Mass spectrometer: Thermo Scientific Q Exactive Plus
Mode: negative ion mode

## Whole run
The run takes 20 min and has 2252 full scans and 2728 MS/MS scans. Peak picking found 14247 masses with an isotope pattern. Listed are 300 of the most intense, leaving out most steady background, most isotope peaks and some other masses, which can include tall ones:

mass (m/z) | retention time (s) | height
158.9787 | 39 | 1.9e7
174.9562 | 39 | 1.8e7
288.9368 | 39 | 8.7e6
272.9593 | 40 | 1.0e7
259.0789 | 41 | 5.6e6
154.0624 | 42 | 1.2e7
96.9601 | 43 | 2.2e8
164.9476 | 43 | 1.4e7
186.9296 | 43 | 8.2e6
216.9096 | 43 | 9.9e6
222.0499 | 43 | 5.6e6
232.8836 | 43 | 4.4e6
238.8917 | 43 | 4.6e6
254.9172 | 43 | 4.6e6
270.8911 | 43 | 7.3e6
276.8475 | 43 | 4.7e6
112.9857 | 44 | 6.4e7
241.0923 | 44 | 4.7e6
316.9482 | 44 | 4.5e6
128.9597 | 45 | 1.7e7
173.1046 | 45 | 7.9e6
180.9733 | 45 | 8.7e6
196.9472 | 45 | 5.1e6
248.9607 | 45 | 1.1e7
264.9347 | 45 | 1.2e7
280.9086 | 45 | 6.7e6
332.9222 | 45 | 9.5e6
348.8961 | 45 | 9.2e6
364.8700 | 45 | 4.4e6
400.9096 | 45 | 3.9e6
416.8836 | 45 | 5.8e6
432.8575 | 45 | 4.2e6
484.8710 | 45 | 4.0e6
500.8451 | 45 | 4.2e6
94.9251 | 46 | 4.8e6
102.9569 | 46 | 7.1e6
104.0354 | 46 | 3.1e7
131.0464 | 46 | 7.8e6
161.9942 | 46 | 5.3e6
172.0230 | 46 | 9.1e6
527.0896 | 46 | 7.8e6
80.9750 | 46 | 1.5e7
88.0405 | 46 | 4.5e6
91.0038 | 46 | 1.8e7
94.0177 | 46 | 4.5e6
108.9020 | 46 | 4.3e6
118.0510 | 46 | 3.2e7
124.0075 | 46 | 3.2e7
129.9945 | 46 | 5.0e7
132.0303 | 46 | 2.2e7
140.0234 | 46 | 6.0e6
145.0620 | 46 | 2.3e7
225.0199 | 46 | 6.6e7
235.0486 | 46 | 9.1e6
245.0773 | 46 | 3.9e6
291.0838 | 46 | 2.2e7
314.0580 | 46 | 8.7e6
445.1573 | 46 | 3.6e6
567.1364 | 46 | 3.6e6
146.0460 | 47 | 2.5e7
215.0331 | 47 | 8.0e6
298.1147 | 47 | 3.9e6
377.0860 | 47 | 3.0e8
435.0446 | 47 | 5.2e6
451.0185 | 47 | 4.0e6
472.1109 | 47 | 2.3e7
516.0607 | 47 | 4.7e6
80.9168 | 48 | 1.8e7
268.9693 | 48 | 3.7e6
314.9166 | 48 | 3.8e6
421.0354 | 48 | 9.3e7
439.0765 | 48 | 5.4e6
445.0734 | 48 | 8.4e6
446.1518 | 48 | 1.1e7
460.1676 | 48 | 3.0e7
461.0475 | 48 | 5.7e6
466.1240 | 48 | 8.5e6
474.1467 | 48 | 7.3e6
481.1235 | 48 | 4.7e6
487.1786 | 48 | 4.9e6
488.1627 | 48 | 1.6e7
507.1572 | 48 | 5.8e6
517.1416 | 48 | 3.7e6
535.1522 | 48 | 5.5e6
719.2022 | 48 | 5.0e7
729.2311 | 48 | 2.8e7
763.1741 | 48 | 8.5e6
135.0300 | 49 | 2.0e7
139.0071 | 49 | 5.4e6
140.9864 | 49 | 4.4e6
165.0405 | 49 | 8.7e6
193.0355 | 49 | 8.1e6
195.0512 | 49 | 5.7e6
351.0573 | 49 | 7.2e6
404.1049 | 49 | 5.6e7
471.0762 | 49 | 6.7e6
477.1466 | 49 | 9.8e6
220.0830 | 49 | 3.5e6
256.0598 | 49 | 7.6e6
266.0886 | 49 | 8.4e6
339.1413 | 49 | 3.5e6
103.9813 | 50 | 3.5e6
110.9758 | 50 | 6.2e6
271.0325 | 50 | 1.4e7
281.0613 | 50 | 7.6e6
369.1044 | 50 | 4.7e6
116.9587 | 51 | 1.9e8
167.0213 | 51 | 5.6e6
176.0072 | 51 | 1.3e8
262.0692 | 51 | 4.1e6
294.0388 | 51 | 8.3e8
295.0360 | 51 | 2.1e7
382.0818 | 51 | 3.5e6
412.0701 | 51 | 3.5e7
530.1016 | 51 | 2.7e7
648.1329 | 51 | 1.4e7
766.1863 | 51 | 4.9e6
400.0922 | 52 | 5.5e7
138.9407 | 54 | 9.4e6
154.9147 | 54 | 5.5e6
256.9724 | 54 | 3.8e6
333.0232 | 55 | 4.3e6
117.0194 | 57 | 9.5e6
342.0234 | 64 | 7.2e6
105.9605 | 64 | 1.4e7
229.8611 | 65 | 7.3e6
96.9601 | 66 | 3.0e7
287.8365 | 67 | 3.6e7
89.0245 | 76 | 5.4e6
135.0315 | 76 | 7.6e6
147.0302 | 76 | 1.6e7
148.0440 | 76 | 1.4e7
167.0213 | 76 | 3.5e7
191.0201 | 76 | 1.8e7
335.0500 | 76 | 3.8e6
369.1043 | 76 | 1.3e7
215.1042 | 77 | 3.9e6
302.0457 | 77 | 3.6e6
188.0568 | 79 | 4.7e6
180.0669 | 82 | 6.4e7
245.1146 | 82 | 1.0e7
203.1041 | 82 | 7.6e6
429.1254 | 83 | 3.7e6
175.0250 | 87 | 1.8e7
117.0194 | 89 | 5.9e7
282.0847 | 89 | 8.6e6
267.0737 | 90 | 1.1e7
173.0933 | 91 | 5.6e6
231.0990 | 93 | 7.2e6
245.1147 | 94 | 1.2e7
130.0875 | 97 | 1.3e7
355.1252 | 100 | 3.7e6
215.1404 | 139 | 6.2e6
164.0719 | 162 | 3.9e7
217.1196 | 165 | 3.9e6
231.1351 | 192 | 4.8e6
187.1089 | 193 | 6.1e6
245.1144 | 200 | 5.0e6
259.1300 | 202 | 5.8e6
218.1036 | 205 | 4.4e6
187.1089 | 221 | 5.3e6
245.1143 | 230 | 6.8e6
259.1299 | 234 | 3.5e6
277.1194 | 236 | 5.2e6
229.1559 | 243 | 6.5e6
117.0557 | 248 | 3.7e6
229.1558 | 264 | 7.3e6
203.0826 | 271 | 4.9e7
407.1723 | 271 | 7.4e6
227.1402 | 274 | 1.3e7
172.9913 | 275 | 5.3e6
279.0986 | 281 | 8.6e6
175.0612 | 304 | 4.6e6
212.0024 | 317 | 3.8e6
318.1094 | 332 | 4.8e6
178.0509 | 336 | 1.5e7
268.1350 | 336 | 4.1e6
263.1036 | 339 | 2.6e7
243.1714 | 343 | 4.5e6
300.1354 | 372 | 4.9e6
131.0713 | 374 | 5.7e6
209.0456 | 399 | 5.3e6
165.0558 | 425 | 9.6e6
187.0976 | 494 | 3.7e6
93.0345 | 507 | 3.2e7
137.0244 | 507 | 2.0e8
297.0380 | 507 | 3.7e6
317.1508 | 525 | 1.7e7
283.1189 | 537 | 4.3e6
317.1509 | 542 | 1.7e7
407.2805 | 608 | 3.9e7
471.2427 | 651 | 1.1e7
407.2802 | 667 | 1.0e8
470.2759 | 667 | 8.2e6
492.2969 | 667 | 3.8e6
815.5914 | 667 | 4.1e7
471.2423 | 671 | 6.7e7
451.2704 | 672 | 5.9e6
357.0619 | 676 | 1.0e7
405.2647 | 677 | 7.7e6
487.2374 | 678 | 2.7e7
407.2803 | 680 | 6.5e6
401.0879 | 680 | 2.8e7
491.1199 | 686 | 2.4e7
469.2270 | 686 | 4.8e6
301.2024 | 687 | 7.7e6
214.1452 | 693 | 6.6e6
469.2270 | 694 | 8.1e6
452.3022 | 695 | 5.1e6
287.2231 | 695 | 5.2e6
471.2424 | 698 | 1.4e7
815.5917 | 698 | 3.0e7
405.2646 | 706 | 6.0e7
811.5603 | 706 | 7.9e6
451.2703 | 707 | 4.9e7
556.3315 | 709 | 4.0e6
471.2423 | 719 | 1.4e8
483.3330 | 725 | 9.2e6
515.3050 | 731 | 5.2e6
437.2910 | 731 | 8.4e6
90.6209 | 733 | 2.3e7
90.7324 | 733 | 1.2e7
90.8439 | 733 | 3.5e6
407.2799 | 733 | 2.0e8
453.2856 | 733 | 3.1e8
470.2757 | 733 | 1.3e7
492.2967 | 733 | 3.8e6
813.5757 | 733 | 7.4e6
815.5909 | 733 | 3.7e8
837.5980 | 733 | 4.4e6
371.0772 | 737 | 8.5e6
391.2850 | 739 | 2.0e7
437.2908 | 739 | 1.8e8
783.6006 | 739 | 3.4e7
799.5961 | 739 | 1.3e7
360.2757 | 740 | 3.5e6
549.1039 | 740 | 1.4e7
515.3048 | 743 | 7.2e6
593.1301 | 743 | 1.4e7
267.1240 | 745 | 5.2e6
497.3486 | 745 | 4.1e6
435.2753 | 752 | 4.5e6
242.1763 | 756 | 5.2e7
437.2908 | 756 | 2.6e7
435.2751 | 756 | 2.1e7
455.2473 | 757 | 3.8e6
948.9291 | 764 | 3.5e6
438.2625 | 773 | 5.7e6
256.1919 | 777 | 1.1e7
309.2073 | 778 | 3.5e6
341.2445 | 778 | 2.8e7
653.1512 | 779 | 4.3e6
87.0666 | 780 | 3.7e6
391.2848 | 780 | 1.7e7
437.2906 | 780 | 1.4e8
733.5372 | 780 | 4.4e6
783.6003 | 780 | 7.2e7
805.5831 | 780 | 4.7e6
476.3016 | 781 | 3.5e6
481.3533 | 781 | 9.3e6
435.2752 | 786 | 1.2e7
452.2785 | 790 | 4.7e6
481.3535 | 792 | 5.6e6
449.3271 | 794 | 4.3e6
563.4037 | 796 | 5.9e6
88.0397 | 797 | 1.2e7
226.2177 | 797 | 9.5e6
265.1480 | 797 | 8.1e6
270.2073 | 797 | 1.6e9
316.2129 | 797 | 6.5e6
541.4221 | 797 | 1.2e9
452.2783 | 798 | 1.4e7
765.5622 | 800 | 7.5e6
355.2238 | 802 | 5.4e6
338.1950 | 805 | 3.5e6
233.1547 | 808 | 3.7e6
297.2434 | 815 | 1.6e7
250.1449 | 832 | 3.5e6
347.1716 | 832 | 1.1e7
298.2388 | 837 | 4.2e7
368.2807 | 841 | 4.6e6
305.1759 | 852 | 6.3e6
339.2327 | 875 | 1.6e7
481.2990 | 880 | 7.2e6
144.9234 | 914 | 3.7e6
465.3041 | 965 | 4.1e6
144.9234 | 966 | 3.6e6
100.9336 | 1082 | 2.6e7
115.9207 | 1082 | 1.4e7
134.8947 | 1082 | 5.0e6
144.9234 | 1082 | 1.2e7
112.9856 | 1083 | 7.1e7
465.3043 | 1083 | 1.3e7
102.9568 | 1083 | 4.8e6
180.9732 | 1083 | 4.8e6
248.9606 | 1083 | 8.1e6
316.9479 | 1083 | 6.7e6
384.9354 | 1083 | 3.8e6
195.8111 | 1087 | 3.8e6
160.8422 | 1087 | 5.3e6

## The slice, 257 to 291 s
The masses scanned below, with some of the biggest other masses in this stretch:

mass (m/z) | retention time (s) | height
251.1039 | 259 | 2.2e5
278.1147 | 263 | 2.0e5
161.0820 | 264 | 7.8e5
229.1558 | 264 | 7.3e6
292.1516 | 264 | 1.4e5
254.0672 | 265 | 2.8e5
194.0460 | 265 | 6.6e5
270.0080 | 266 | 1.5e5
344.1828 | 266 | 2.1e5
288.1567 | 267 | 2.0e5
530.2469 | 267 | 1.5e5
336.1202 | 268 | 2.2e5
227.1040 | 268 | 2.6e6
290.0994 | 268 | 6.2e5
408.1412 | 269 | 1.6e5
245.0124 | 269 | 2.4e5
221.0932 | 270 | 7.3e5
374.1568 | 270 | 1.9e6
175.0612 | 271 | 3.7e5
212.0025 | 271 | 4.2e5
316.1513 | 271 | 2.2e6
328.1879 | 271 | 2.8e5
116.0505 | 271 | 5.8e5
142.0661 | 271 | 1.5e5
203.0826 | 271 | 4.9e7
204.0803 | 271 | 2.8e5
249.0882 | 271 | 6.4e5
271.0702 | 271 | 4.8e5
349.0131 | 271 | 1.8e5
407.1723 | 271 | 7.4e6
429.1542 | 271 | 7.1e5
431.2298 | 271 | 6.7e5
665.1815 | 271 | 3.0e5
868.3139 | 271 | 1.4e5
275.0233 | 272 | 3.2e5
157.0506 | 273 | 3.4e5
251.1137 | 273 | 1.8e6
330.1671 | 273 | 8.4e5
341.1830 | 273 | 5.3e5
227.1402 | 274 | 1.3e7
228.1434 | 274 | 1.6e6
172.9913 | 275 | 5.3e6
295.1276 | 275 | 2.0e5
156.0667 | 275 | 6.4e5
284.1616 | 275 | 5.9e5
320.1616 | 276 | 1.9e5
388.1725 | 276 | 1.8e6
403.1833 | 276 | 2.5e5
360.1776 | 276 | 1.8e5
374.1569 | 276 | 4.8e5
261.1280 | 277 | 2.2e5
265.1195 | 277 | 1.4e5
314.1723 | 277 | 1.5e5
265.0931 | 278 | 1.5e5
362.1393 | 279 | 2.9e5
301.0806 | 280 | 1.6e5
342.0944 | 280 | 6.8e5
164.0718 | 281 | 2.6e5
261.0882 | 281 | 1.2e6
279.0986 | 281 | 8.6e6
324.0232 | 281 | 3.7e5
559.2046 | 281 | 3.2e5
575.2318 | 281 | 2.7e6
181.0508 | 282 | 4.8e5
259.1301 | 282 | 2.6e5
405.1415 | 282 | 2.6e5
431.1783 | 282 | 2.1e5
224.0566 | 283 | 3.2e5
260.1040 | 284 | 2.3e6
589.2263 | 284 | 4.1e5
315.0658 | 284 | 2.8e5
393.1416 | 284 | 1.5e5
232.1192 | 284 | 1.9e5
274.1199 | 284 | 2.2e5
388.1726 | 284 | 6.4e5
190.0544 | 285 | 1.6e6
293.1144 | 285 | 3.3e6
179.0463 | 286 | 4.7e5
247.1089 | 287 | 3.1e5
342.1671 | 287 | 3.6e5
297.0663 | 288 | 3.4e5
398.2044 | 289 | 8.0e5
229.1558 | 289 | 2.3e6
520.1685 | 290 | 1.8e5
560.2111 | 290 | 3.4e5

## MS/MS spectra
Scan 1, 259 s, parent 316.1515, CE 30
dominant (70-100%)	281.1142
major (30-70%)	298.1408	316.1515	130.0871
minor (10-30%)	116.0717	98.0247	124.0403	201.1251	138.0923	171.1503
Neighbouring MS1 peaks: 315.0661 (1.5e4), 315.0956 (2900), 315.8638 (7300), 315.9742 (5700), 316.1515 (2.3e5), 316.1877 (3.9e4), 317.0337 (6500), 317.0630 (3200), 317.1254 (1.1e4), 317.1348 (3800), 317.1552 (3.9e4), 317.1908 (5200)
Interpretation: Ion C13H22N3O6-, likely [M-H]- of C13H23N3O6; structure open.
Ranked candidates for C13H23N3O6 [M-H]-: 0.08 Asp-Ala-Ile, CCC(C)C(NC(=O)C(C)NC(=O)C(N)CC(=O)O)C(=O)O | 0.04 Asp-Ala-Leu, CC(C)CC(NC(=O)C(C)NC(=O)C(N)CC(=O)O)C(=O)O | 0.88 not listed
Peak assignments: 316.1515 precursor | 298.1408 C13H20N3O5- (H2O lost) | 281.1142 C13H17N2O5- (H2O + NH3 lost) | 201.1251 C9H17N2O3- | 171.1503 C9H19N2O- | 138.0923 C8H12NO- | 130.0871 C6H12NO2- | 124.0403 C6H6NO2- | 116.0717 C5H10NO2- | 98.0247 C4H4NO2-

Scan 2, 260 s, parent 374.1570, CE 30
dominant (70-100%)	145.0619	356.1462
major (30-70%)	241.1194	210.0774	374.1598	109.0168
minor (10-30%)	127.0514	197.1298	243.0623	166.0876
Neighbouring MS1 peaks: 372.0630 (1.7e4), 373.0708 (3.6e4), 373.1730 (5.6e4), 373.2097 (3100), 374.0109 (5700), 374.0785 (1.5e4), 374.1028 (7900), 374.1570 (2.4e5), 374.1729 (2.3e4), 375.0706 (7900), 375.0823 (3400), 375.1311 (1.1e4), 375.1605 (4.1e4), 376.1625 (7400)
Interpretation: Ion C15H24N3O8-, likely [M-H]- of C15H25N3O8; structure open. Likely class: Polypeptides.
Ranked candidates for C15H25N3O8 [M-H]-: 0.09 Glu-Asp-Ile, CCC(C)C(NC(=O)C(CC(=O)O)NC(=O)C(N)CCC(=O)O)C(=O)O | 0.09 Glu-Asp-Leu, CC(C)CC(NC(=O)C(CC(=O)O)NC(=O)C(N)CCC(=O)O)C(=O)O | 0.82 not listed
Peak assignments: 374.1598 precursor | 356.1462 C15H22N3O7- (H2O lost) | 243.0623 C9H11N2O6- | 241.1194 C11H17N2O4- | 210.0774 C10H12NO4- | 197.1298 C10H17N2O2- | 166.0876 C9H12NO2- | 145.0619 C5H9N2O3- | 127.0514 C5H7N2O2- | 109.0168 C5H3NO2-•

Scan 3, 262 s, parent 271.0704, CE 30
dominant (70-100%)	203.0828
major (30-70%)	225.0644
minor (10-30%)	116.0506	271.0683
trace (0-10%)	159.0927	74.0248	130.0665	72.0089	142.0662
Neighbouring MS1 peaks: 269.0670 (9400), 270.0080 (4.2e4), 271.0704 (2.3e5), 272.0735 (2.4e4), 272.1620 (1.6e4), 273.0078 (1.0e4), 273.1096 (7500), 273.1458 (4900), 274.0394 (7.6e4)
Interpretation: Composition C12H12N2NaO4-; not identified further. Another ion of the same compound would help confirm this.
Peak assignments: 271.0683 precursor | 225.0644 C11H10N2NaO2- (CH2O2 lost) | 203.0828 C11H11N2O2- (CHNaO2 lost) | 159.0927 C10H11N2- | 116.0506 C8H6N- | 74.0248 C2H4NO2-

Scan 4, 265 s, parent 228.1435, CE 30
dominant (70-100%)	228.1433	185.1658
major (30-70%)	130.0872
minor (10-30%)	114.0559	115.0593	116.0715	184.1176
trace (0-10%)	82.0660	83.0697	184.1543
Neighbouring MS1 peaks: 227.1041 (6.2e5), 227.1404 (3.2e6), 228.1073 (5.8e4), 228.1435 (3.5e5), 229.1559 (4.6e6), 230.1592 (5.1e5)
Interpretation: Composition C11H19N2O3-; not identified further. What was isolated is the M+1 isotope of that ion.

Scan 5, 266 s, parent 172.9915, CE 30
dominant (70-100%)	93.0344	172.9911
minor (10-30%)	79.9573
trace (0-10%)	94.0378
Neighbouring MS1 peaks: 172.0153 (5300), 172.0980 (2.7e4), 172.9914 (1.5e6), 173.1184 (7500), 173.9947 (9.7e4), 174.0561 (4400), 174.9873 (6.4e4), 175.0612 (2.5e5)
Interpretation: Phenylsulfate, O=S(=O)(O)Oc1ccccc1; C6H6O4S, [M-H]-. No standard was run. Likely class: Organic sulfuric acids and derivatives.
Ranked candidates for C6H6O4S [M-H]-: 0.94 Phenylsulfate, O=S(=O)(O)Oc1ccccc1 | 0.06 not listed
Peak assignments: 172.9911 precursor | 93.0344 C6H5O- (piece *Oc1ccccc1)

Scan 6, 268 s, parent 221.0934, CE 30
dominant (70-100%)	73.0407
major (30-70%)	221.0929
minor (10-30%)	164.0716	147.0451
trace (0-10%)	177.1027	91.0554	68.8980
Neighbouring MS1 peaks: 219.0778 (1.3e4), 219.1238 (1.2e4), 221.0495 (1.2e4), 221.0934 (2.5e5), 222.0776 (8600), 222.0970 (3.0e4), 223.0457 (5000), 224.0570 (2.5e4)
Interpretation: Glycyl-phenylalanine, NCC(=O)NC(Cc1ccccc1)C(=O)O or a close isomer (C11H14N2O3, [M-H]-).
Peak assignments: 221.0929 precursor | 177.1027 C10H13N2O- (CO2 lost) | 164.0716 C9H10NO2- (C2H3NO lost) | 147.0451 C9H7O2- (C2H6N2O lost) | 73.0407 C2H5N2O-

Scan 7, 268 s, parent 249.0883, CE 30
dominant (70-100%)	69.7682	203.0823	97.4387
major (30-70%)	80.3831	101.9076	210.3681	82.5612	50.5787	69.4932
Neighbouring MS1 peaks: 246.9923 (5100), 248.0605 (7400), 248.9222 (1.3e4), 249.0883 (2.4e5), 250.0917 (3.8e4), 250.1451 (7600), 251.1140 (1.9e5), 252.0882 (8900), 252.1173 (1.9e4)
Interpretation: Composition C12H13N2O4-; not identified further. This scan alone may not settle the call. Much of the strong signal is not assigned to this ion.

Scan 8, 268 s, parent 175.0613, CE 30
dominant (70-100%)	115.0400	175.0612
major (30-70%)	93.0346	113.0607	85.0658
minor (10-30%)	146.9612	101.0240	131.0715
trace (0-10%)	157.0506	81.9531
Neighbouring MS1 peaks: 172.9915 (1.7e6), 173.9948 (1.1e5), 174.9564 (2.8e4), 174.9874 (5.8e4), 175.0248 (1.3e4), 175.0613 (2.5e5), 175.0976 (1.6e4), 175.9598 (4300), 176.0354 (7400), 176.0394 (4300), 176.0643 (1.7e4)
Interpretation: Level 3: C7H12O5 | [M-H]- | 2-Isopropylmalic acid or isomer | CC(C)C(O)(CC(=O)O)C(=O)O.
Peak assignments: 175.0612 precursor | 157.0506 C7H9O4- (H2O lost) | 131.0715 C6H11O3- (CO2 lost) | 115.0400 C5H7O3- (C2H4O2 lost) | 113.0607 C6H9O2- (CH2O3 lost) | 85.0658 C5H9O- (C2H2O4 lost)

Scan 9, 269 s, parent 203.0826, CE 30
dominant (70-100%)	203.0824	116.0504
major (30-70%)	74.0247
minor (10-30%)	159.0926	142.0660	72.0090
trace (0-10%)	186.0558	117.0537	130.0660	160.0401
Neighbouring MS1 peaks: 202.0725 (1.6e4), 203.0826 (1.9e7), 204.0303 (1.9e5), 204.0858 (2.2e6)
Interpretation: Comes out with scan 7, and the two masses fit one molecule, C11H12N2O2, as [M+HCOO]- there and [M-H]- here. Tryptophan, C11H12N2O2, [M-H]-, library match (level 2). SMILES NC(Cc1c[nH]c2ccccc12)C(=O)O.
Peak assignments: 203.0824 precursor | 186.0558 C11H8NO2- (NH3 lost) | 159.0926 C10H11N2- (CO2 lost) | 142.0660 C10H8N- (CH3NO2 lost) | 130.0660 C9H8N- (piece *Cc1c[nH]c2ccccc12) | 116.0504 C8H6N- (piece *c1c[nH]c2ccccc12) | 74.0247 C2H4NO2- glycinate | 72.0090 C2H2NO2-

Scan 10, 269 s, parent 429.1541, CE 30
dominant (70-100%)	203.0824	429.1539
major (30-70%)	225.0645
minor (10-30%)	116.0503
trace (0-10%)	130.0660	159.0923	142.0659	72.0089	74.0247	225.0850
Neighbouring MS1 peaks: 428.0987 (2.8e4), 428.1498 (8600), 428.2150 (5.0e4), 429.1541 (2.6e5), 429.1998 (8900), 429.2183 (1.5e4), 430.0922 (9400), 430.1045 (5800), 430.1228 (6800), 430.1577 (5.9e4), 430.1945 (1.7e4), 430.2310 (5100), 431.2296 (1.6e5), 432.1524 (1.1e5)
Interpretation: Comes out with scan 9, and together they fit one molecule, C11H12N2O2, as [M-H]- there and [2M+Na-2H]- here. So this ion is probably C22H22N4NaO4-.
Peak assignments: 429.1539 precursor | 225.0850 C8H14N2NaO4- | 225.0645 C11H10N2NaO2- | 203.0824 C11H11N2O2- | 159.0923 C10H11N2- | 142.0659 C10H8N- | 130.0660 C9H8N- | 116.0503 C8H6N- | 74.0247 C2H4NO2- | 72.0089 C2H2NO2-

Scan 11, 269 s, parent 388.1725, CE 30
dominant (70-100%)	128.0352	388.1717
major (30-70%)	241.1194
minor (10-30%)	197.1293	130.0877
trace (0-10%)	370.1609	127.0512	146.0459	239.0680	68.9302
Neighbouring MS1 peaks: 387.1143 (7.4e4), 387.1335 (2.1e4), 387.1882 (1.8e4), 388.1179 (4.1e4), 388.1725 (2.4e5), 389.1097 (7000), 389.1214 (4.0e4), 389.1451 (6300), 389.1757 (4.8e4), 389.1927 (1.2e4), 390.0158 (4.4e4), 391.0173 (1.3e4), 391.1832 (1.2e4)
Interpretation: Composition C16H26N3O8-; not identified further.
Peak assignments: 388.1717 precursor | 370.1609 C16H24N3O7- (H2O lost) | 241.1194 C11H17N2O4- | 239.0680 C10H11N2O5- | 197.1293 C10H17N2O2- | 146.0459 C5H8NO4- | 130.0877 C6H12NO2- | 128.0352 C5H6NO3- | 127.0512 C5H7N2O2-

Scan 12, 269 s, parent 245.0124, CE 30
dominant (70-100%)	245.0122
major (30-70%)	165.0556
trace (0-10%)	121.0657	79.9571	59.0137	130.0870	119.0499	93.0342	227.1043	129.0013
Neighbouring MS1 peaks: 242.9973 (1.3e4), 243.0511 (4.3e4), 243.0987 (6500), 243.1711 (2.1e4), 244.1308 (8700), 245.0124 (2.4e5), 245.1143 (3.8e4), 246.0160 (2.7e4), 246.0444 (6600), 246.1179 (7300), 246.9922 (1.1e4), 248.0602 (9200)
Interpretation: Ion C9H9O6S-, likely [M-H]- of C9H10O6S; structure open.
Ranked candidates for C9H10O6S [M-H]-: 0.13 2-[4-(sulfooxy)phenyl]propanoic acid, CC(C(=O)O)c1ccc(OS(=O)(=O)O)cc1 | 0.12 3-[4-(sulfooxy)phenyl]propanoic acid, O=C(O)CCc1ccc(OS(=O)(=O)O)cc1 | 0.11 3-(3-Hydroxyphenyl)propionic acid sulfate, O=C(O)CCc1cccc(OS(=O)(=O)O)c1 | 0.64 not listed
Peak assignments: 245.0122 precursor | 165.0556 C9H9O3- (SO3 lost) | 129.0013 C5H5O2S- | 121.0657 C8H9O- | 119.0499 C8H7O- | 93.0342 C6H5O- | 59.0137 C2H3O2-

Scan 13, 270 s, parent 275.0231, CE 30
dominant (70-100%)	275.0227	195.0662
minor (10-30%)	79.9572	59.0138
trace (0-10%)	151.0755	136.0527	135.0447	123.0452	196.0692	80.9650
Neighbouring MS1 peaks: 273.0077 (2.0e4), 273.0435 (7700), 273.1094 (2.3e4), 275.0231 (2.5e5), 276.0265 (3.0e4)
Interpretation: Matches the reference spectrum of Dihydro-ferulic acid sulfate. Formula C10H12O7S, ion [M-H]-, structure OS(=O)(=O)Oc1ccc(CCC(=O)O)cc1OC.
Peak assignments: 275.0227 precursor | 195.0662 C10H11O4- (piece *Oc1ccc(CCC(=O)O)cc1OC) | 151.0755 C9H11O2- | 135.0447 C8H7O2- | 123.0452 C7H7O2- | 80.9650 HO3S- | 59.0138 C2H3O2- acetate or sugar cross-ring ion

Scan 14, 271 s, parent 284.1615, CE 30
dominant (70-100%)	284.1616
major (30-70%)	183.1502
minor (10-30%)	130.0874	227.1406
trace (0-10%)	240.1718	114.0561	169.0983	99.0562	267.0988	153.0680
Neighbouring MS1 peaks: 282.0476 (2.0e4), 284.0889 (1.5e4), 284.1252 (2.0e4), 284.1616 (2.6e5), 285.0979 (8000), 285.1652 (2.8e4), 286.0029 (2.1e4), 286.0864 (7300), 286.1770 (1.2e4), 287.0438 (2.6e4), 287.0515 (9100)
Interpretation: Ion C13H22N3O4-, likely [M-H]- of C13H23N3O4; structure open.
Peak assignments: 284.1616 precursor | 240.1718 C12H22N3O2- (CO2 lost) | 227.1406 C11H19N2O3- (C2H3NO lost) | 183.1502 C10H19N2O- | 169.0983 C8H13N2O2- | 130.0874 C6H12NO2- | 114.0561 C5H8NO2- | 99.0562 C4H7N2O-

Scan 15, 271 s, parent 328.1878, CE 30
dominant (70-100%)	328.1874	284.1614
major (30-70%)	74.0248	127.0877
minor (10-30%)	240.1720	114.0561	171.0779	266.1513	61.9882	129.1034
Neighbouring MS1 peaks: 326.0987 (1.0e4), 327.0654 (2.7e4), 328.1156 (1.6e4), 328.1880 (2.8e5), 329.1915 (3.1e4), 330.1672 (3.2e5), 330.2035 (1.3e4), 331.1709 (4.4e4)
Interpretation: Composition C15H26N3O5-; not identified further.
Peak assignments: 328.1874 precursor | 284.1614 C13H22N3O4- (C2H4O lost) | 266.1513 C13H20N3O3- (C2H6O2 lost) | 240.1720 C12H22N3O2- (C3H4O3 lost) | 171.0779 C7H11N2O3- | 129.1034 C6H13N2O- | 127.0877 C6H11N2O- | 114.0561 C5H8NO2- | 74.0248 C2H4NO2-

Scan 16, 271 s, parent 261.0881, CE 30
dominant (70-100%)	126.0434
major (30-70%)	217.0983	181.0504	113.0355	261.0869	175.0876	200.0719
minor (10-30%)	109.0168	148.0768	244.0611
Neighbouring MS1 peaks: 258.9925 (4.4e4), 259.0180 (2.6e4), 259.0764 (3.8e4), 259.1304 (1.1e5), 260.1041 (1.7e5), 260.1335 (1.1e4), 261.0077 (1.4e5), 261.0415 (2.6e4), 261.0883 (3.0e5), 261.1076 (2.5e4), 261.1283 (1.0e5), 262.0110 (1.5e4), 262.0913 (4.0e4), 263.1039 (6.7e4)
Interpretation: Composition C13H13N2O4-; not identified further.
Peak assignments: 261.0869 precursor | 244.0611 C13H10NO4- (NH3 lost) | 217.0983 C12H13N2O2- (CO2 lost) | 200.0719 C12H10NO2- (CH3NO2 lost) | 181.0504 C9H9O4- (C4H4N2 lost) | 175.0876 C10H11N2O- (C3H2O3 lost) | 148.0768 C9H10NO- | 126.0434 C5H6N2O2-• | 113.0355 C4H5N2O2- | 109.0168 C5H3NO2-•

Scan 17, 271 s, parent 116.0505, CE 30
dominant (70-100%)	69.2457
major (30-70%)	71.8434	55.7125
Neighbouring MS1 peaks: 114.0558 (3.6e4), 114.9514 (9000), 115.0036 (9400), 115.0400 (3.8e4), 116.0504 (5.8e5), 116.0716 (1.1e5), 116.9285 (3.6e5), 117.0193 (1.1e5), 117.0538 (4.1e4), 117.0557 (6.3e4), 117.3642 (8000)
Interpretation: Appears at about the same time as scan 9, whose fragments include this mass, so it may be a piece formed before the scan. From this scan alone: Composition C8H6N-; not identified further. May be an in-source fragment. Much of the strong signal is not assigned to this ion.

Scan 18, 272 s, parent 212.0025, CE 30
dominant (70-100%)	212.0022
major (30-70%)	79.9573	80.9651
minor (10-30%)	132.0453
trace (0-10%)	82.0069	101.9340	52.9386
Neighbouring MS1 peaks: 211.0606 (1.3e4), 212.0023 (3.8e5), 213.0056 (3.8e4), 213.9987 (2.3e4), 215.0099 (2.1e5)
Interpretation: Tentatively Indoxyl sulfate, O=S(=O)(O)Oc1c[nH]c2ccccc12 (C8H7NO4S, [M-H]-). Likely class: Organic sulfuric acids and derivatives.
Ranked candidates for C8H7NO4S [M-H]-: 0.64 Indoxyl sulfate, O=S(=O)(O)Oc1c[nH]c2ccccc12 | 0.03 O=S(=O)(O)Oc1ccc2[nH]ccc2c1 (in silico) | 0.33 not listed
Peak assignments: 212.0022 precursor | 132.0453 C8H6NO- (SO3 lost) | 80.9651 HO3S-

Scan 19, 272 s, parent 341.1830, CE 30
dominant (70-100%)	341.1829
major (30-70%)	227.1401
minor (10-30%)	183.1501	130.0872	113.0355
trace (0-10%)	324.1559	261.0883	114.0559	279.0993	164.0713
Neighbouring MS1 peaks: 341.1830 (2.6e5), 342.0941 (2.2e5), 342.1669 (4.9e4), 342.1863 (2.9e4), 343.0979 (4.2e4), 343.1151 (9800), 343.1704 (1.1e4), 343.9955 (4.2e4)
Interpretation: Best ion formula, uncertain: C15H25N4O5-.
Peak assignments: 341.1829 precursor | 324.1559 C15H22N3O5- (NH3 lost) | 227.1401 C11H19N2O3- | 183.1501 C10H19N2O- | 164.0713 C9H10NO2- | 130.0872 C6H12NO2- | 114.0559 C5H8NO2- | 113.0355 C4H5N2O2-

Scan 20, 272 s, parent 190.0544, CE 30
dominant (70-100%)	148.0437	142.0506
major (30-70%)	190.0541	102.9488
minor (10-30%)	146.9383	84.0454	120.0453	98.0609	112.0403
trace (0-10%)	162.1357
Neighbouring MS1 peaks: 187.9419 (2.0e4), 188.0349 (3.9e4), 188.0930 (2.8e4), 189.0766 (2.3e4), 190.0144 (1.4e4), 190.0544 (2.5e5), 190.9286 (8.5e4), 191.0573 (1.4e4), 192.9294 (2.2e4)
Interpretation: [M-H]-, C7H13NO3S, CSCCC(NC(C)=O)C(=O)O, N-acetyl-dl-methionine [level 2].
Peak assignments: 190.0541 precursor | 148.0437 C5H10NO2S- (C2H2O lost) | 142.0506 C6H8NO3- (CH4S lost) | 112.0403 C5H6NO2- (C2H6OS lost) | 98.0609 C5H8NO- (C2H4O2S lost) | 84.0454 C4H6NO-

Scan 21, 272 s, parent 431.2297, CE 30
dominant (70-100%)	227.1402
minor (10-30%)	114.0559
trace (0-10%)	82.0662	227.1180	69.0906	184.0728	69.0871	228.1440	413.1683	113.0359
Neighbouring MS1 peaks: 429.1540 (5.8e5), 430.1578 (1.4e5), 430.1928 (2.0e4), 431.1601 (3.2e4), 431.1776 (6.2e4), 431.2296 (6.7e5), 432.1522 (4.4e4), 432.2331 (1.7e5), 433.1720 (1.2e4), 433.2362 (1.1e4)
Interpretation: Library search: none. No formula scored well.

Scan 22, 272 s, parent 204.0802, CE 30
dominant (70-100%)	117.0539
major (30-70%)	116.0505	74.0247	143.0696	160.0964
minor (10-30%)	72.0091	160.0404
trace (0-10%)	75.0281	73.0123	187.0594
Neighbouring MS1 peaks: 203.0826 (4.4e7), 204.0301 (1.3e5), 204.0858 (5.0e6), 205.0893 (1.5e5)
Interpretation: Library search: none. No formula scored well. The spectrum may be mixed.

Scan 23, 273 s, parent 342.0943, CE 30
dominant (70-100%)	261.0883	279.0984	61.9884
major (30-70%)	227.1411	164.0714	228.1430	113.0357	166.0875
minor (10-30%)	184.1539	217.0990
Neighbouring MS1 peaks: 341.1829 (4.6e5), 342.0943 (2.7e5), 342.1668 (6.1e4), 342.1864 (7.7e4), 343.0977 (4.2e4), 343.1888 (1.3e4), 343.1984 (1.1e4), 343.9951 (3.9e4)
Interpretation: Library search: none. Tentative formulas, best first: C13H16N3O8-, score 0.78. Under C13H16N3O8-: peaks explained: 217.0990 C12H13N2O2-, 166.0875 C9H12NO2-, 164.0714 C9H10NO2-, 113.0357 C4H5N2O2-.

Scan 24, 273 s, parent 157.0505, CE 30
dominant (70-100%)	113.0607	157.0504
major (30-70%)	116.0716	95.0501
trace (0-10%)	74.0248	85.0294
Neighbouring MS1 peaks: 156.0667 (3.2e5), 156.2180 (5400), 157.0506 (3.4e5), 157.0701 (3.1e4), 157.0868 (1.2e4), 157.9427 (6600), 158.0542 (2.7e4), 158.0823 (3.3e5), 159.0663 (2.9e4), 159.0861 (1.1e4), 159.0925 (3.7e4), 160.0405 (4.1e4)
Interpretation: Ion C7H9O4-, likely [M-H]- of C7H10O4; structure open.
Ranked candidates for C7H10O4 [M-H]-: 0.19 hept-2-enedioic acid, O=C(O)C=CCCCC(=O)O | 0.04 4-hydroxy-3-oxocyclohexane-1-carboxylic acid, O=C1CC(C(=O)O)CCC1O | 0.77 not listed
Peak assignments: 157.0504 precursor | 113.0607 C6H9O2- (CO2 lost) | 95.0501 C6H7O- (CH2O3 lost) | 85.0294 C4H5O2- (C3H4O2 lost)

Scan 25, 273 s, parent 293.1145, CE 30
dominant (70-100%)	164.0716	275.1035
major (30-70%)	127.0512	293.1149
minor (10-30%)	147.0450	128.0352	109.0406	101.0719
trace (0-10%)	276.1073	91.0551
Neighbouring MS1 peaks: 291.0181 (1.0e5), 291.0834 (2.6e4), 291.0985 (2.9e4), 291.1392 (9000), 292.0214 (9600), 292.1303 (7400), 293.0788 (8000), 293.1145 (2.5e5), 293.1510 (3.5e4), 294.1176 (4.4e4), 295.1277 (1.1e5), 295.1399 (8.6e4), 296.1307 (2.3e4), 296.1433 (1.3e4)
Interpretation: Likely 4-amino-4-[(1-carboxy-2-phenylethyl)carbamoyl]butanoic acid, NC(CCC(=O)O)C(=O)NC(Cc1ccccc1)C(=O)O or a close isomer (C14H18N2O5, [M-H]-).
Peak assignments: 293.1149 precursor | 275.1035 C14H15N2O4- (H2O lost) | 164.0716 C9H10NO2- | 147.0450 C9H7O2- | 128.0352 C5H6NO3- | 127.0512 C5H7N2O2- | 109.0406 C5H5N2O- | 101.0719 C4H9N2O- | 91.0551 C7H7-

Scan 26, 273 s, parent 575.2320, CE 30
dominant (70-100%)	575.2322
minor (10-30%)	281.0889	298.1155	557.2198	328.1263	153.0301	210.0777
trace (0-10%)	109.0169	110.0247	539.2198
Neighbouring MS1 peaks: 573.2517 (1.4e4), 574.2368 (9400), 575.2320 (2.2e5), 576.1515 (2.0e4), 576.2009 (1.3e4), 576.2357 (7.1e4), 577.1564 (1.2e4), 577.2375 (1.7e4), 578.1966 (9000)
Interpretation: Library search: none. No formula scored well. Mass differences fit H2O to 557.2198.

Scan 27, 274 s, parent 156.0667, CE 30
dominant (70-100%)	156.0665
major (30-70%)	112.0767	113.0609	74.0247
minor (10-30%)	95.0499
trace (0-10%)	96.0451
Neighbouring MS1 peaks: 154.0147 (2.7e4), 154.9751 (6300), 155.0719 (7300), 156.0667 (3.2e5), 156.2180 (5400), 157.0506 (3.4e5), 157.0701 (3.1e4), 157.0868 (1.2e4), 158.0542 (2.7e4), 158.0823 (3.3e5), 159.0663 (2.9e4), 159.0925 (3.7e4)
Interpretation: Composition C7H10NO3-; not identified further.
Peak assignments: 156.0665 precursor | 113.0609 C6H9O2- (HNCO lost) | 112.0767 C6H10NO- (CO2 lost) | 96.0451 C5H6NO- (C2H4O2 lost) | 95.0499 C6H7O- (CH3NO2 lost) | 74.0247 C2H4NO2- (C5H6O lost)

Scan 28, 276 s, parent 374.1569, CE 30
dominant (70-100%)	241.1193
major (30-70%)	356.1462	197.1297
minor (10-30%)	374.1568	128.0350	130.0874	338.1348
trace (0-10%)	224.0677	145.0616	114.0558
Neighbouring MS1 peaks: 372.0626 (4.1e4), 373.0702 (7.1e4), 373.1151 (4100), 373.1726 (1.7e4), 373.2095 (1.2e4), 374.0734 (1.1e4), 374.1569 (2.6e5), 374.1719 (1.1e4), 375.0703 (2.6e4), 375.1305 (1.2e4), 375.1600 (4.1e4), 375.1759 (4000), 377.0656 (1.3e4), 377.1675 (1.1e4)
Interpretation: Ion C15H24N3O8-, likely [M-H]- of C15H25N3O8; structure open. Likely class: Polypeptides.
Peak assignments: 374.1568 precursor | 356.1462 C15H22N3O7- (H2O lost) | 338.1348 C15H20N3O6- (2 H2O lost) | 241.1193 C11H17N2O4- | 224.0677 C9H10N3O4- | 197.1297 C10H17N2O2- | 145.0616 C5H9N2O3- | 130.0874 C6H12NO2- | 128.0350 C5H6NO3- | 114.0558 C5H8NO2-

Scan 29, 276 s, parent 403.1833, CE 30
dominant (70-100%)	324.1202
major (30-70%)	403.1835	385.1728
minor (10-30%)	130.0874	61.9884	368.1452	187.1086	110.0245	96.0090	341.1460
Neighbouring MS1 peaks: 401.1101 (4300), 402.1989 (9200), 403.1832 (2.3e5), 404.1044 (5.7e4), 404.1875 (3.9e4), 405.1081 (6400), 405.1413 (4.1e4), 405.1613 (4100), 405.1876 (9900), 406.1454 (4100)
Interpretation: Best ion formula, uncertain: C16H27N4O8-.
Peak assignments: 403.1835 precursor | 385.1728 C16H25N4O7- (H2O lost) | 368.1452 C16H22N3O7- (H2O + NH3 lost) | 341.1460 C14H21N4O6- (C2H6O2 lost) | 324.1202 C14H18N3O6- | 187.1086 C8H15N2O3- | 130.0874 C6H12NO2- | 110.0245 C5H4NO2- | 96.0090 C4H2NO2-

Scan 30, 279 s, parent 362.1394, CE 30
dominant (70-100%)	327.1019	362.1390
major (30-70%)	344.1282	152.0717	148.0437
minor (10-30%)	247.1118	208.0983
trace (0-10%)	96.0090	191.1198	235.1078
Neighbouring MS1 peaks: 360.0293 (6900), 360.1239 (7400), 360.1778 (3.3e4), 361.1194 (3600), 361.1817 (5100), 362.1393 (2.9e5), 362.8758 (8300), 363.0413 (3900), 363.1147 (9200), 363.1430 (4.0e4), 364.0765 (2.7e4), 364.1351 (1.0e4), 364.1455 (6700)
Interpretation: Ion C14H24N3O6S-, likely [M-H]- of C14H25N3O6S; structure open.
Ranked candidates for C14H25N3O6S [M-H]-: 0.48 Asp-Val-Met, CSCCC(NC(=O)C(NC(=O)C(N)CC(=O)O)C(C)C)C(=O)O | 0.52 not listed
Peak assignments: 362.1390 precursor | 344.1282 C14H22N3O5S- (H2O lost) | 327.1019 C14H19N2O5S- (H2O + NH3 lost) | 247.1118 C10H19N2O3S- | 235.1078 C12H15N2O3- | 208.0983 C11H14NO3- | 191.1198 C11H15N2O- | 152.0717 C8H10NO2- | 148.0437 C5H10NO2S- | 96.0090 C4H2NO2-

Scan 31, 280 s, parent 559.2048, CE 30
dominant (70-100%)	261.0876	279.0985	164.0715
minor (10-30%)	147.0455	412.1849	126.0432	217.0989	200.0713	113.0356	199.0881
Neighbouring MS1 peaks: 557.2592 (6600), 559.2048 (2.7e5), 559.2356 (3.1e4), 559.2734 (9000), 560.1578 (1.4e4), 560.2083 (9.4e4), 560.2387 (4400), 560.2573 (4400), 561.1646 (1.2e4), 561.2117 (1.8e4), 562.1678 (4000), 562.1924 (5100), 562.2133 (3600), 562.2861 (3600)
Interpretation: Composition C26H31N4O10-; not identified further.
Peak assignments: 279.0985 C13H15N2O5- | 261.0876 C13H13N2O4- | 217.0989 C12H13N2O2- | 200.0713 C12H10NO2- | 199.0881 C12H11N2O- | 164.0715 C9H10NO2- | 147.0455 C9H7O2- | 126.0432 C5H6N2O2-• | 113.0356 C4H5N2O2-

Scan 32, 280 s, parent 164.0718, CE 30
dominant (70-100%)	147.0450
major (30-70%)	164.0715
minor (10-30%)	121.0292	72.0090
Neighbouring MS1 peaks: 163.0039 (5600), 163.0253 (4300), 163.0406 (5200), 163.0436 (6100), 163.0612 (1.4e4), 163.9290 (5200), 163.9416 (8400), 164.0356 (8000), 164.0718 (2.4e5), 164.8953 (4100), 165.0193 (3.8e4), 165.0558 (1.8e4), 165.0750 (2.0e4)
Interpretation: Likely Phenylalanine, NC(Cc1ccccc1)C(=O)O or a close isomer (C9H11NO2, [M-H]-).
Ranked candidates for C9H11NO2 [M-H]-: 0.47 Phenylalanine, NC(Cc1ccccc1)C(=O)O | 0.53 not listed
Peak assignments: 164.0715 precursor | 147.0450 C9H7O2- (NH3 lost) | 121.0292 C7H5O2- (C2H5N lost) | 72.0090 C2H2NO2- (C7H8 lost)

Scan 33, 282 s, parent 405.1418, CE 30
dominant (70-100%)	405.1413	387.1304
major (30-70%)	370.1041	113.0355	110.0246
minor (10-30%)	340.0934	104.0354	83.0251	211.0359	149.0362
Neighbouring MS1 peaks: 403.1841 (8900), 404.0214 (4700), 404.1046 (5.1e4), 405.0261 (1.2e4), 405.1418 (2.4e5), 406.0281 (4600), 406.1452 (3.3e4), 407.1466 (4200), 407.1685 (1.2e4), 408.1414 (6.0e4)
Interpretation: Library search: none. Tentative formulas, best first: C18H21N4O7-, score 0.89. Under C18H21N4O7-: assigned product ions: 387.1304 C18H19N4O6-, 370.1041 C18H16N3O6-, 340.0934 C17H14N3O5-, 211.0359 C8H7N2O5-, 149.0362 C7H5N2O2-, 113.0355 C4H5N2O2-, 110.0246 C5H4NO2-, 104.0354 C3H6NO3-, 83.0251 C3H3N2O-. Mass differences fit H2O to 387.1304, H2O + NH3 to 370.1041.

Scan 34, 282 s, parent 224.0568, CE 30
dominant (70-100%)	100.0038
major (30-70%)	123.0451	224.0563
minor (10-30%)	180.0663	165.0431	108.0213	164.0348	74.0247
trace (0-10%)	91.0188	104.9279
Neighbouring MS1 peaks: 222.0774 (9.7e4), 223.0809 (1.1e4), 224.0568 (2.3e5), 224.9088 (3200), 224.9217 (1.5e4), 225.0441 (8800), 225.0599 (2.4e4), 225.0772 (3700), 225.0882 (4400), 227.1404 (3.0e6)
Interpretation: Composition C10H10NO5-; not identified further. Likely class: Carboxylic acids and derivatives.
Peak assignments: 224.0563 precursor | 180.0663 C9H10NO3- (CO2 lost) | 165.0431 C8H7NO3-• | 164.0348 C8H6NO3- (C2H4O2 lost) | 123.0451 C7H7O2- | 108.0213 C6H4O2-• | 100.0038 C3H2NO3- | 74.0247 C2H4NO2-

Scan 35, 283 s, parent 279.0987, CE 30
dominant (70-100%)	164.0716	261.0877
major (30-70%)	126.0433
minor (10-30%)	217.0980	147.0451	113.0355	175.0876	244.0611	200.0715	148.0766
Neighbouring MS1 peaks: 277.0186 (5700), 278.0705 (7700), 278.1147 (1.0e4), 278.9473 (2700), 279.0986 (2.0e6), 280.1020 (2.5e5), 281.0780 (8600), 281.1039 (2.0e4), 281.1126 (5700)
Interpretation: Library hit: Asp-Phe; C13H16N2O5; [M-H]-; NC(CC(=O)O)C(=O)NC(Cc1ccccc1)C(=O)O.
Peak assignments: 261.0877 C13H13N2O4- (H2O lost) | 244.0611 C13H10NO4- (H2O + NH3 lost) | 217.0980 C12H13N2O2- (CH2O3 lost) | 200.0715 C12H10NO2- (CH5NO3 lost) | 175.0876 C10H11N2O- | 164.0716 C9H10NO2- (piece *NC(Cc1ccccc1)C(=O)O) | 148.0766 C9H10NO- | 147.0451 C9H7O2- (piece *C(Cc1ccccc1)C(=O)O) | 126.0433 C5H6N2O2-• | 113.0355 C4H5N2O2-

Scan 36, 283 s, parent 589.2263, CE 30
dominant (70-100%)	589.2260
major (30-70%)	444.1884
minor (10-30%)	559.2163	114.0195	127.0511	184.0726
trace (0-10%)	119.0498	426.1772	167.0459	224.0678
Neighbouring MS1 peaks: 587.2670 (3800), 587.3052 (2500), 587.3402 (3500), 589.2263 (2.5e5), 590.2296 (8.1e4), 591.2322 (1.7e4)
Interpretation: Best ion formula, uncertain: C26H33N6O10-.
Peak assignments: 589.2260 precursor | 559.2163 C25H31N6O9- (CH2O lost) | 224.0678 C9H10N3O4- | 184.0726 C7H10N3O3- | 167.0459 C7H7N2O3- | 127.0511 C5H7N2O2- | 119.0498 C8H7O- | 114.0195 C4H4NO3-

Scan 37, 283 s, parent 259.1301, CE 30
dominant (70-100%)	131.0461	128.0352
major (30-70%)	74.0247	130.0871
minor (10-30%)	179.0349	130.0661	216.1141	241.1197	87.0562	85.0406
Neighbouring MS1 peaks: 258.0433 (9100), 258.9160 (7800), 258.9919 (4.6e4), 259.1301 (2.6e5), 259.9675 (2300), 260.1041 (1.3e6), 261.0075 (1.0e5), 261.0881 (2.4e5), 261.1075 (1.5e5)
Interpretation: Ion C11H19N2O5-, likely [M-H]- of C11H20N2O5; structure open.
Ranked candidates for C11H20N2O5 [M-H]-: 0.21 gamma-Glu-Ile, CCC(C)C(NC(=O)CCC(N)C(=O)O)C(=O)O | 0.17 gamma-Glutamylleucine, CC(C)CC(NC(=O)CCC(N)C(=O)O)C(=O)O | 0.07 2-[[(4S)-4-amino-4-carboxybutanoyl]amino]hexanoic acid, CCCCC(NC(=O)CCC(N)C(=O)O)C(=O)O | 0.04 Glu-Leu, CC(C)CC(NC(=O)C(N)CCC(=O)O)C(=O)O | 0.51 not listed
Peak assignments: 241.1197 C11H17N2O4- (H2O lost) | 131.0461 C4H7N2O3- | 130.0871 C6H12NO2- | 130.0661 C9H8N- | 128.0352 C5H6NO3- | 87.0562 C3H7N2O- | 85.0406 C3H5N2O- | 74.0247 C2H4NO2-

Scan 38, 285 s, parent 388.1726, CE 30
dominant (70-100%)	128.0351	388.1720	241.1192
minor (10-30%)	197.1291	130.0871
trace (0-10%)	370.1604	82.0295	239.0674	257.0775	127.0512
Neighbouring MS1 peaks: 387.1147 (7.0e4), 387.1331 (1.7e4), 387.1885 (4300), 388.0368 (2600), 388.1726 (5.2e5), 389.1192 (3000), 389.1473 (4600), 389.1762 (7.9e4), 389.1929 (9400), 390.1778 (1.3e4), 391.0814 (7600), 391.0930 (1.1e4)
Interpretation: Composition C16H26N3O8-; not identified further.
Peak assignments: 388.1720 precursor | 257.0775 C10H13N2O6- | 241.1192 C11H17N2O4- | 239.0674 C10H11N2O5- | 197.1291 C10H17N2O2- | 130.0871 C6H12NO2- | 128.0351 C5H6NO3- | 127.0512 C5H7N2O2- | 82.0295 C4H4NO-

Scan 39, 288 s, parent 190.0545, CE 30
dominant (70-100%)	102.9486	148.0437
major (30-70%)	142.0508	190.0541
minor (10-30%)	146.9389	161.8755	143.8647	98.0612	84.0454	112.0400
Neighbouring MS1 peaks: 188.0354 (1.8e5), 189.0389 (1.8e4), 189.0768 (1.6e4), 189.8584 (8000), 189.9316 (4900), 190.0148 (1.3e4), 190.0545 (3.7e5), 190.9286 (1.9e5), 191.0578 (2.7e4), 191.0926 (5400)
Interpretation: Composition C7H12NO3S-; not identified further. Likely class: Carboxylic acids and derivatives.
Peak assignments: 190.0541 precursor | 148.0437 C5H10NO2S- (C2H2O lost) | 142.0508 C6H8NO3- (CH4S lost) | 112.0400 C5H6NO2- (C2H6OS lost) | 98.0612 C5H8NO- (C2H4O2S lost) | 84.0454 C4H6NO-

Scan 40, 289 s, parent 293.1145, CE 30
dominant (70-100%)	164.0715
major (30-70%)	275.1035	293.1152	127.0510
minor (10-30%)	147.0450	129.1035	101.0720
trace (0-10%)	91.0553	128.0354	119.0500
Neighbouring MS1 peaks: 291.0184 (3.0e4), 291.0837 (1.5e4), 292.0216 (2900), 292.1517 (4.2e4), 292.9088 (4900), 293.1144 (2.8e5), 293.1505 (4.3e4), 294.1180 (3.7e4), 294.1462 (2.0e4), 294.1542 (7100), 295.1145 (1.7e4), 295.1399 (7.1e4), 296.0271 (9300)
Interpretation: Composition C14H17N2O5-; not identified further.
Peak assignments: 293.1152 precursor | 275.1035 C14H15N2O4- (H2O lost) | 164.0715 C9H10NO2- | 147.0450 C9H7O2- | 129.1035 C6H13N2O- | 128.0354 C5H6NO3- | 127.0510 C5H7N2O2- | 119.0500 C8H7O- | 101.0720 C4H9N2O- | 91.0553 C7H7-

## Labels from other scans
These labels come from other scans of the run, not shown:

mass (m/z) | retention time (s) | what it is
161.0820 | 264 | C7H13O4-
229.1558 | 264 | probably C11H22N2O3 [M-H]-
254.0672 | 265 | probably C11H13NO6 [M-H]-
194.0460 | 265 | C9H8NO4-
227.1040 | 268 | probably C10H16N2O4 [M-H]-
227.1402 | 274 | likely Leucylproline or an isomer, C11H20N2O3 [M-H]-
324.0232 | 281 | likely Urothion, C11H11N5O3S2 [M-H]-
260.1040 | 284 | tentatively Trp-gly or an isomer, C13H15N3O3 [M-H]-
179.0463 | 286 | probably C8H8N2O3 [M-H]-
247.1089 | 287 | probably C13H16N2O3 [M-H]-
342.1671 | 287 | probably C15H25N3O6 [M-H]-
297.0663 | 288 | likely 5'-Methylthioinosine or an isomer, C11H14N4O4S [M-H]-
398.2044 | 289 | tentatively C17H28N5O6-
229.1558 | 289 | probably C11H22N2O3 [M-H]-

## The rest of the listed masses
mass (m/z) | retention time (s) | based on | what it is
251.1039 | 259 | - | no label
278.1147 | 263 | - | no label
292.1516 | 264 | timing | probably [M+NO3]- of the molecule that gives 229.1558 (C11H22N2O3)
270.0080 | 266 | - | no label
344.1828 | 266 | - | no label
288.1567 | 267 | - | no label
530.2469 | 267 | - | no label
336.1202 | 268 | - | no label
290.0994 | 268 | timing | probably [M+NO3]- of the molecule that gives 227.1040 (C10H16N2O4)
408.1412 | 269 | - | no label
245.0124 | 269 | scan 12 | probably C9H10O6S [M-H]-
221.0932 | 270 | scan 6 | Glycyl-phenylalanine or an isomer, C11H14N2O3 [M-H]-
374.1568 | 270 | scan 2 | probably C15H25N3O8 [M-H]-
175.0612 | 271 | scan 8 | tentatively 2-Isopropylmalic acid or an isomer, C7H12O5 [M-H]-
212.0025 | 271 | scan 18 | tentatively Indoxyl sulfate, C8H7NO4S [M-H]-
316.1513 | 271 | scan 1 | probably C13H23N3O6 [M-H]-
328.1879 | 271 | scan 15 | C15H26N3O5-
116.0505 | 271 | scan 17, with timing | C8H6N-, probably an in-source fragment of the molecule that gives 203.0826 (putatively Tryptophan)
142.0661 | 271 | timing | probably an in-source fragment of the molecule that gives 203.0826 (putatively Tryptophan)
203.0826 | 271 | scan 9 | putatively Tryptophan, C11H12N2O2 [M-H]-
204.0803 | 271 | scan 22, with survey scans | probably an isotope peak of 203.0826
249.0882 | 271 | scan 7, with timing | probably [M+HCOO]- of the molecule that gives 203.0826 (putatively Tryptophan)
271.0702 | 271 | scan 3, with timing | probably [M-H+HCOONa]- of the molecule that gives 203.0826 (putatively Tryptophan)
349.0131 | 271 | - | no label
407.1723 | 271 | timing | probably [2M-H]- of the molecule that gives 203.0826 (putatively Tryptophan)
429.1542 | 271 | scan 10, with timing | probably [2M+Na-2H]- of the molecule that gives 203.0826 (putatively Tryptophan)
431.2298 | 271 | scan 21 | no label
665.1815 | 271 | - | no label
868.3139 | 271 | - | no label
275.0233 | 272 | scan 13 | putatively Dihydro-ferulic acid sulfate, C10H12O7S [M-H]-
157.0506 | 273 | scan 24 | probably C7H10O4 [M-H]-
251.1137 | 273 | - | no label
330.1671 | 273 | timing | probably [M+HCOO]- of the molecule that gives 284.1616 (C13H23N3O4)
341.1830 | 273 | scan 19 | tentatively C15H25N4O5-
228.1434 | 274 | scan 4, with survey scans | probably an isotope peak of 227.1402
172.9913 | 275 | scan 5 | Phenylsulfate, C6H6O4S [M-H]-
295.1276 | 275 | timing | probably [M-H+HCOONa]- of the molecule that gives 227.1402 (likely Leucylproline or an isomer)
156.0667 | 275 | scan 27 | C7H10NO3-
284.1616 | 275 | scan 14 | probably C13H23N3O4 [M-H]-
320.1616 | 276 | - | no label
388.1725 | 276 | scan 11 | C16H26N3O8-
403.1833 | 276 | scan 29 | tentatively C16H27N4O8-
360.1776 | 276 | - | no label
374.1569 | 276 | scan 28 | probably C15H25N3O8 [M-H]-
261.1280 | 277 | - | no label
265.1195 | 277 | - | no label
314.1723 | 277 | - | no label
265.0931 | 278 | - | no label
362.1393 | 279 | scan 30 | probably C14H25N3O6S [M-H]-
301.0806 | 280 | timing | probably [M+Na-2H]- of the molecule that gives 279.0986 (putatively Asp-Phe)
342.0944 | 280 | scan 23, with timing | probably [M+NO3]- of the molecule that gives 279.0986 (putatively Asp-Phe)
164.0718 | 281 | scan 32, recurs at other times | likely Phenylalanine or an isomer, C9H11NO2 [M-H]- (perhaps background, or a peak's tail)
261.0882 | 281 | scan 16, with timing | probably [M-H-H2O]- of the molecule that gives 279.0986 (putatively Asp-Phe)
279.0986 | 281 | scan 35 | putatively Asp-Phe, C13H16N2O5 [M-H]-
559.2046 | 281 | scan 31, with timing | probably [2M-H]- of the molecule that gives 279.0986 (putatively Asp-Phe)
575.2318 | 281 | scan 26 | no label
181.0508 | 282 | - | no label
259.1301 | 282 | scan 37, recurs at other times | probably C11H20N2O5 [M-H]- (perhaps background, or a peak's tail)
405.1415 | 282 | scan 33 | no label
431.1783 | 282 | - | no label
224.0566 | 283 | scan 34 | C10H10NO5-
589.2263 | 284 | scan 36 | tentatively C26H33N6O10-
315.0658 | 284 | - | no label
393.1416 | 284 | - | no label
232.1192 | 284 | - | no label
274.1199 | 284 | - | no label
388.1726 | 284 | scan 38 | C16H26N3O8-
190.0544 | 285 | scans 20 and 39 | putatively N-acetyl-dl-methionine, C7H13NO3S [M-H]-
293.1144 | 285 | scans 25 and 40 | likely 4-amino-4-[(1-carboxy-2-phenylethyl)carbamoyl]butanoic acid or an isomer, C14H18N2O5 [M-H]-
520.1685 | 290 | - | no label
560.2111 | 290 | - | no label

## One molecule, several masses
- At 264 s, 2 masses probably come from one molecule, C11H22N2O3: 229.1558 [M-H]- and 292.1516 [M+NO3]-.
- At 268 s, 2 masses probably come from one molecule, C10H16N2O4: 227.1040 [M-H]- and 290.0994 [M+NO3]-.
- At 271 s, 7 masses probably come from one molecule, putatively Tryptophan (C11H12N2O2): 203.0826 [M-H]-, 249.0882 [M+HCOO]-, 271.0702 [M-H+HCOONa]-, 407.1723 [2M-H]-, 429.1542 [2M+Na-2H]-, 116.0505 fragment and 142.0661 fragment.
- At 274 s, 2 masses probably come from one molecule, likely Leucylproline or an isomer (C11H20N2O3): 227.1402 [M-H]- and 295.1276 [M-H+HCOONa]-.
- At 275 s, 2 masses probably come from one molecule, C13H23N3O4: 284.1616 [M-H]- and 330.1671 [M+HCOO]-.
- At 281 s, 5 masses probably come from one molecule, putatively Asp-Phe (C13H16N2O5): 279.0986 [M-H]-, 342.0944 [M+NO3]-, 301.0806 [M+Na-2H]-, 261.0882 [M-H-H2O]- and 559.2046 [2M-H]-.